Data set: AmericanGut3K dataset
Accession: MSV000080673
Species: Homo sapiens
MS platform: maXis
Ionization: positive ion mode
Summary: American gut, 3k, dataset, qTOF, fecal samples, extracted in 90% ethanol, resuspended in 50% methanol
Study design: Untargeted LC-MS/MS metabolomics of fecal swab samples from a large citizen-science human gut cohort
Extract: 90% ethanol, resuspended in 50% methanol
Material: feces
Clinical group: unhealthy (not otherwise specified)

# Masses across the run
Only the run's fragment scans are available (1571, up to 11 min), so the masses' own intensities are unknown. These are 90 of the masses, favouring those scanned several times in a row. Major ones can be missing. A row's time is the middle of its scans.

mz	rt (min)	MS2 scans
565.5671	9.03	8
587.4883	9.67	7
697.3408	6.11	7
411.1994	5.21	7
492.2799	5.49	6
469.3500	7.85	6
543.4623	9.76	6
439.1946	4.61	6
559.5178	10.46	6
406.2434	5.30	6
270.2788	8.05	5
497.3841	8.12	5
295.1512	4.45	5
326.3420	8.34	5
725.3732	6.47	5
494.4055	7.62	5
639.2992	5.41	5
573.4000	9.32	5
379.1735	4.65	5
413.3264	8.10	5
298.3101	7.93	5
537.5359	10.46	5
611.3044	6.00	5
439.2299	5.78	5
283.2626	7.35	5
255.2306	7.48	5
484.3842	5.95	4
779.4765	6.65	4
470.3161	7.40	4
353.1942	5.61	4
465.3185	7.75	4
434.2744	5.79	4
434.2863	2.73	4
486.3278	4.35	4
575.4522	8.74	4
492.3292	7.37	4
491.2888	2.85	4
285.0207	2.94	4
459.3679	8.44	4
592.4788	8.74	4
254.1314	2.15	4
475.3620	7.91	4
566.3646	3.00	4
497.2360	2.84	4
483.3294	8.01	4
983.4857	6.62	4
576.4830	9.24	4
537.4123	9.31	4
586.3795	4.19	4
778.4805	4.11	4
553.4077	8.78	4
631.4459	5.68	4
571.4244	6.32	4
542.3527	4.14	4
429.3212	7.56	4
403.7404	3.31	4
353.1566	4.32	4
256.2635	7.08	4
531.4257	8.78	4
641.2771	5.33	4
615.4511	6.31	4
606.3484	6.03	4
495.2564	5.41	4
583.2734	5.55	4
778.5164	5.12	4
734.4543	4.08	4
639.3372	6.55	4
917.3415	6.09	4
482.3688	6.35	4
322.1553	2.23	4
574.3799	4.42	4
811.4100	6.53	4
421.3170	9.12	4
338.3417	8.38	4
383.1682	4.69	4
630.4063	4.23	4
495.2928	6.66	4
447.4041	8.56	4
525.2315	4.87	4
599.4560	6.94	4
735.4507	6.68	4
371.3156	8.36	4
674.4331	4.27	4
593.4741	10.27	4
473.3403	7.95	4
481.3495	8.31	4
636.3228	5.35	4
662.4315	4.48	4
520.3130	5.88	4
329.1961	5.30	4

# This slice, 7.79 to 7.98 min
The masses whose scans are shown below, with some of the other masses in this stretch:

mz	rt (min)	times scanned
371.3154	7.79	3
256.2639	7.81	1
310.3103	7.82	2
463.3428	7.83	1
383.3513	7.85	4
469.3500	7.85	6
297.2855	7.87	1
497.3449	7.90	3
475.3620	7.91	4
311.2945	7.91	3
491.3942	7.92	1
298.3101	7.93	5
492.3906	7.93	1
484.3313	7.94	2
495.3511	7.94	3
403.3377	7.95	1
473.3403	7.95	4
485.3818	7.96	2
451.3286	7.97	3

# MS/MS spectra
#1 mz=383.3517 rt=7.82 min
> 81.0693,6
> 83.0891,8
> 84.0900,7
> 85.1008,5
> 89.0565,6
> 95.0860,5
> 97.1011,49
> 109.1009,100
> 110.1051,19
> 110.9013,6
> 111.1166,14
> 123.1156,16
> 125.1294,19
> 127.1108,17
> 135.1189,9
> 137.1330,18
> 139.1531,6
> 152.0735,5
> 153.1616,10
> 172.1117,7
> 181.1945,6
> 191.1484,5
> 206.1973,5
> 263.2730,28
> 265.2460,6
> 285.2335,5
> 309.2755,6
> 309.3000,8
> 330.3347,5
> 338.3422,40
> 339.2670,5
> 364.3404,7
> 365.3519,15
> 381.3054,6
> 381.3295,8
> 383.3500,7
Ion formula C24H47O3+; adduct and structure open.
Peak formulas, by exact mass: 81.0693: C6H9+; 85.1008: C6H13+; 95.0860: C7H11+; 97.1011: C7H13+; 109.1009: C8H13+; 111.1166: C8H15+; 123.1156: C9H15+; 127.1108: C8H15O+; 137.1330: C10H17+; 181.1945: C13H25+; 263.2730: C19H35+; 383.3500: C24H47O3+ precursor

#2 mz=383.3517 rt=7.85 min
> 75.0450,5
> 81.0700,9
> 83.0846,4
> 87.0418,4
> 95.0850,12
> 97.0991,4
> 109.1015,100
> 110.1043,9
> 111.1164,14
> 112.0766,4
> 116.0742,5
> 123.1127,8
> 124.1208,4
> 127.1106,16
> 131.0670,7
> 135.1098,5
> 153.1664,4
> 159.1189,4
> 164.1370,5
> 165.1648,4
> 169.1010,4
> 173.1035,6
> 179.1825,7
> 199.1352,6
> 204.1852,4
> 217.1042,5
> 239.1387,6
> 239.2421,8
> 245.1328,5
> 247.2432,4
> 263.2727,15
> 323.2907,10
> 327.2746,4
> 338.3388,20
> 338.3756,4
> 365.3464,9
Ion formula C24H47O3+; adduct and structure open.
Peak formulas, by exact mass: 81.0700: C6H9+; 83.0846: C6H11+; 95.0850: C7H11+; 109.1015: C8H13+; 111.1164: C8H15+; 127.1106: C8H15O+; 263.2727: C19H35+

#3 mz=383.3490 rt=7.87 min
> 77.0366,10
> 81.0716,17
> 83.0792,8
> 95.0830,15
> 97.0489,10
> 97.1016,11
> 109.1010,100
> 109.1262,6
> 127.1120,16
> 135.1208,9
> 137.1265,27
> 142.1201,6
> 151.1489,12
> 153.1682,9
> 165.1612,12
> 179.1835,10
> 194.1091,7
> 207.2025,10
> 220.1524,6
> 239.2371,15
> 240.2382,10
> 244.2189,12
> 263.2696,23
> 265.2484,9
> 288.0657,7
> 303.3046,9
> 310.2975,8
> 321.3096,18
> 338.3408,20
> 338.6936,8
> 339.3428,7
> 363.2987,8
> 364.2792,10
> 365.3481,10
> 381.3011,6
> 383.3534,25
Ion formula C24H47O3+; adduct and structure open. This scan alone may not settle the call.

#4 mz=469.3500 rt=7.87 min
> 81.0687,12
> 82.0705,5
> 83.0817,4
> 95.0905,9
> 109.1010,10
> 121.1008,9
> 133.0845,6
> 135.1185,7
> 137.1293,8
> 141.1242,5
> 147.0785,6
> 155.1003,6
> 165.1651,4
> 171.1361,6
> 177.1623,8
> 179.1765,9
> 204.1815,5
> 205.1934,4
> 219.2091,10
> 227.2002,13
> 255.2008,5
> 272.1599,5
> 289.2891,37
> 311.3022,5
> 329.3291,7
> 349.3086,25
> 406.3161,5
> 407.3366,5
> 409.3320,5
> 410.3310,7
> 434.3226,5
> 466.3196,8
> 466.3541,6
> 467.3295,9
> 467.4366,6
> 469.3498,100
Low-mass fragments fit 121.1008 C9H13+, 109.1010 C8H13+. Formula: undetermined. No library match.

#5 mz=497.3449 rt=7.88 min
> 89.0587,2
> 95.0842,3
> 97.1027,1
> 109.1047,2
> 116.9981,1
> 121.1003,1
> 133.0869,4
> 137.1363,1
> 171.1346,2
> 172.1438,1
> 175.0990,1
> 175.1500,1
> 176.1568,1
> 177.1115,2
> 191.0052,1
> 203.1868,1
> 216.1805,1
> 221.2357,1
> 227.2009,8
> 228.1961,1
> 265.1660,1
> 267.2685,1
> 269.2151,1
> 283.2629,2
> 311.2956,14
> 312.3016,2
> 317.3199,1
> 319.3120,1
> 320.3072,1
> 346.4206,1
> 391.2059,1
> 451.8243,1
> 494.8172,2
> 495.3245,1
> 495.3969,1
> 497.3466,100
Ion formula probably C28H49O7+. This scan alone may not settle the call.
Peak formulas, by exact mass: 121.1003: C9H13+; 227.2009: C14H27O2+; 267.2685: C18H35O+; 283.2629: C18H35O2+; 311.2956: C20H39O2+; 317.3199: C23H41+; 497.3466: C28H49O7+ precursor

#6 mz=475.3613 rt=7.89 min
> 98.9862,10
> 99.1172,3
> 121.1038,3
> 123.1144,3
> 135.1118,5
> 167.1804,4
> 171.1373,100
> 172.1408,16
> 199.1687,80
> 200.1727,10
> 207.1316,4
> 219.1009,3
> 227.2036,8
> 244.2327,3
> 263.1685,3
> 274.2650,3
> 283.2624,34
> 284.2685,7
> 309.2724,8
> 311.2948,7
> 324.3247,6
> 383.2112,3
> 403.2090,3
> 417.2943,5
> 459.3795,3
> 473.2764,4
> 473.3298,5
Ion formula probably C26H51O7+. This scan alone may not settle the call.
Candidates for C26H50O7 [M+H]+, with the chance of each: 0.11 2-[2-[2-(2-octadecanoyloxyethoxy)ethoxy]ethoxy]acetic acid, CCCCCCCCCCCCCCCCCC(=O)OCCOCCOCCOCC(=O)O; 0.05 CCCCCCCCCCCCCCCC(CC(=O)OCC)OC1OC(C)C(O)C(O)C1O; 0.04 bhos#36, CC1OC(OCCCCCCCCCCCCCCCCCC(O)CC(=O)O)C(O)CC1O; 0.80 not listed
Peak formulas, by exact mass: 171.1373: C10H19O2+; 199.1687: C12H23O2+; 283.2624: C18H35O2+; 311.2948: C20H39O2+

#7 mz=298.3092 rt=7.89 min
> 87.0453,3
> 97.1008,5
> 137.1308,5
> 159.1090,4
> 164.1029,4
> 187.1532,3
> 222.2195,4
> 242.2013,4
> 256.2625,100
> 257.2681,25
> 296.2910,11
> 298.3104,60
Ion C19H40NO+, likely [M+H]+ of C19H39NO; structure open. This scan alone may not settle the call.
Candidates for C19H39NO [M+H]+, with the chance of each: 0.24 Hexadecanoic acid propylamide, CCCCCCCCCCCCCCCC(=O)NCCC; 0.05 Palmitoylisopropylamide, CCCCCCCCCCCCCCCC(=O)NC(C)C; 0.71 not listed
Peak formulas, by exact mass: 97.1008: C7H13+; 256.2625: C16H34NO+ (loss of C3H6); 298.3104: C19H40NO+ precursor

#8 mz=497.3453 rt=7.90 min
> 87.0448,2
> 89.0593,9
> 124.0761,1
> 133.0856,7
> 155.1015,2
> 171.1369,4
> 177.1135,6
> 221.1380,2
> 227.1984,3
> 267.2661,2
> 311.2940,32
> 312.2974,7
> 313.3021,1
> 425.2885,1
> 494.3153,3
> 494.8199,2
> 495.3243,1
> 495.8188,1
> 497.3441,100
Ion formula probably C26H50NaO7+.
Peak formulas, by exact mass: 87.0448: C4H7O2+; 171.1369: C10H19O2+; 267.2661: C18H35O+; 311.2940: C20H39O2+; 497.3441: C26H50NaO7+ precursor

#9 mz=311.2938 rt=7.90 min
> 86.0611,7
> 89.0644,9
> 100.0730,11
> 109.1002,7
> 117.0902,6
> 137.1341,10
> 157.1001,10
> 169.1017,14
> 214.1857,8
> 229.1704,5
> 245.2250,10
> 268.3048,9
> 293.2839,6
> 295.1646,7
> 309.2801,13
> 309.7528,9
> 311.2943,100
Ion C20H39O2+, likely [M+H]+ of C20H38O2; structure open.

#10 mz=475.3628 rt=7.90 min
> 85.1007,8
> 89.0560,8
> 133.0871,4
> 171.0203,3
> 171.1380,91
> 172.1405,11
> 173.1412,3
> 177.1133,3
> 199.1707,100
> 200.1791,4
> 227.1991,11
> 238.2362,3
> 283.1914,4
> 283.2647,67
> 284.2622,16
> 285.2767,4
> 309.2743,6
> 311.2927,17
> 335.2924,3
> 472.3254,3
Ion formula probably C26H51O7+. This scan alone may not settle the call.

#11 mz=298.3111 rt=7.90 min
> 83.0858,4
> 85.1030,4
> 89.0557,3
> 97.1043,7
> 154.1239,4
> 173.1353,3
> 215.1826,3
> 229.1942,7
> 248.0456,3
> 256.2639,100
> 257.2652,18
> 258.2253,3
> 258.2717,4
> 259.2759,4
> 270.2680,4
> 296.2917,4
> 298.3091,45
Ion C19H40NO+, likely [M+H]+ of C19H39NO; structure open. This scan alone may not settle the call.
Candidates for C19H39NO [M+H]+, with the chance of each: 0.24 Hexadecanoic acid propylamide, CCCCCCCCCCCCCCCC(=O)NCCC; 0.05 Palmitoylisopropylamide, CCCCCCCCCCCCCCCC(=O)NC(C)C; 0.71 not listed
Peak formulas, by exact mass: 256.2639: C16H34NO+ (loss of C3H6); 298.3091: C19H40NO+ precursor

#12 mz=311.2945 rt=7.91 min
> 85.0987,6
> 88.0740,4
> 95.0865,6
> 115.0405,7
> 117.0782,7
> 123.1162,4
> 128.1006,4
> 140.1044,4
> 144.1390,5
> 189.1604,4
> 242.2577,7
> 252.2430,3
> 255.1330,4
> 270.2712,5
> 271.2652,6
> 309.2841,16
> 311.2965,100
Low-mass fragments fit 123.1162 C9H15+. Formula: undetermined. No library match.

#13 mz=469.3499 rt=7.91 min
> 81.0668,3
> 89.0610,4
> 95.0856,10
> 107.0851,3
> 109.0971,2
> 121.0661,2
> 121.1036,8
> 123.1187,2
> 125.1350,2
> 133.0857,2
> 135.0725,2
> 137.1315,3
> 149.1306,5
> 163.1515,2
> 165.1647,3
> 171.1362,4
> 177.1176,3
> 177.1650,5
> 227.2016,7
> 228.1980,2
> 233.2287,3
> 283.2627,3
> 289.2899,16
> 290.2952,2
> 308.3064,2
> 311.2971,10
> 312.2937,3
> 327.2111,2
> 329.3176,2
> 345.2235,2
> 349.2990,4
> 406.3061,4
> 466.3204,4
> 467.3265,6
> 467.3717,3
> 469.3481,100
Low-mass fragments fit 137.1315 C10H17+, 107.0851 C8H11+, 95.0856 C7H11+. Formula: undetermined. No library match.

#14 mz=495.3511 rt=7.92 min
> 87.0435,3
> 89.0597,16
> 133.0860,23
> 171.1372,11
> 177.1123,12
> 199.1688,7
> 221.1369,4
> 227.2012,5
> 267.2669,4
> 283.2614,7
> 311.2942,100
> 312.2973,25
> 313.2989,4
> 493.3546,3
Low-mass fragments fit 89.0597 C4H9O2+. Possible markers: 89.0597 (polyethylene glycol unit). Formula candidates: C25H51O9+, score 0.26. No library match.

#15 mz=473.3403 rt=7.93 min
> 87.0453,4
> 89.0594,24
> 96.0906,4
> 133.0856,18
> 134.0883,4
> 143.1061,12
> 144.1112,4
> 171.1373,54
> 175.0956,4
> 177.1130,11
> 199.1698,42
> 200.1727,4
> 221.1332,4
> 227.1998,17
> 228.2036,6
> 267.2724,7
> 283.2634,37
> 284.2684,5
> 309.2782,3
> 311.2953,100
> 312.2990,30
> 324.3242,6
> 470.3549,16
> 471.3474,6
Ion formula probably C28H45N2O4+. This scan alone may not settle the call.
Peak formulas, by exact mass: 143.1061: C8H15O2+; 171.1373: C10H19O2+; 199.1698: C12H23O2+; 221.1332: C17H17+; 227.1998: C14H27O2+; 283.2634: C18H35O2+; 311.2953: C20H39O2+

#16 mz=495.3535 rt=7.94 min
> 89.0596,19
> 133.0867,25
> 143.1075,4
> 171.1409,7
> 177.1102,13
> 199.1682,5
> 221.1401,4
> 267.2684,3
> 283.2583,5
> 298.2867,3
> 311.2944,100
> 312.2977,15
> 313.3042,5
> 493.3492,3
Ion formula probably C24H52N2O6P+. This scan alone may not settle the call.
Peak formulas, by exact mass: 199.1682: C12H23O2+; 311.2944: C20H39O2+

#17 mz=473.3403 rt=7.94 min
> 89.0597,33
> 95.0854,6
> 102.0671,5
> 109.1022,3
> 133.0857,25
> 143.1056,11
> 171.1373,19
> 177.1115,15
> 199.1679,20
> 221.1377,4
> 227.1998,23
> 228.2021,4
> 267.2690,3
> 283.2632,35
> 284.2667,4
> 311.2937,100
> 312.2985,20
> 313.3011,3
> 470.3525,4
Ion formula probably C28H45N2O4+. This scan alone may not settle the call.
Peak formulas, by exact mass: 95.0854: C7H11+; 143.1056: C8H15O2+; 171.1373: C10H19O2+; 199.1679: C12H23O2+; 227.1998: C14H27O2+; 283.2632: C18H35O2+; 311.2937: C20H39O2+

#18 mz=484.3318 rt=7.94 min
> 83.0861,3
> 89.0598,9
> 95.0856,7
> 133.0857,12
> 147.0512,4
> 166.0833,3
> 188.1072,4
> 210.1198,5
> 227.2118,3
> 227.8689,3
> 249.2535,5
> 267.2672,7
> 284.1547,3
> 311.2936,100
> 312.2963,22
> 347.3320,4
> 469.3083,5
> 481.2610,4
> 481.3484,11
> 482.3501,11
Low-mass fragments fit 95.0856 C7H11+, 89.0598 C4H9O2+. Formula: undetermined. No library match.

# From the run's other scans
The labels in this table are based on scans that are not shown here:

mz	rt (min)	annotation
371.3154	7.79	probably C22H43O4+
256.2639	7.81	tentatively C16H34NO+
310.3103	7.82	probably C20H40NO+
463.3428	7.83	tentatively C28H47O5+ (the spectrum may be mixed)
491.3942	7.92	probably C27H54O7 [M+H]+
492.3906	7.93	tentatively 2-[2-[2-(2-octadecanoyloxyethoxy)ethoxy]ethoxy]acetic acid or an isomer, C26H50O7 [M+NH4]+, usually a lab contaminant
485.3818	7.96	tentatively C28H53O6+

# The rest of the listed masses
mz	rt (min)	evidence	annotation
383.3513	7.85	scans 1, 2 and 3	C24H47O3+
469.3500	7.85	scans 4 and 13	unknown
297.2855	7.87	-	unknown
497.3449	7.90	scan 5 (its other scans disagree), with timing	tentatively C28H49O7+, though it may just be [M+Na]+ of the molecule that gives 492.3906 (C26H50O7), usually a lab contaminant
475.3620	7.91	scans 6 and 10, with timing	probably [M+H]+ of the molecule that gives 492.3906 (C26H50O7), usually a lab contaminant
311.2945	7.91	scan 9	probably C20H38O2 [M+H]+
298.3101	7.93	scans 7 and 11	probably C19H39NO [M+H]+
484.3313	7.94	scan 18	unknown
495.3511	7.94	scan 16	tentatively C24H52N2O6P+
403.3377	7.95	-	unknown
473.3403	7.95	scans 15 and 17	tentatively C28H45N2O4+
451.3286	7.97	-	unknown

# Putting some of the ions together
- At 7.93 min, 2 masses probably come from one molecule, tentatively 2-[2-[2-(2-octadecanoyloxyethoxy)ethoxy]ethoxy]acetic acid or an isomer (C26H50O7), usually a lab contaminant: 492.3906 [M+NH4]+ and 475.3620 [M+H]+.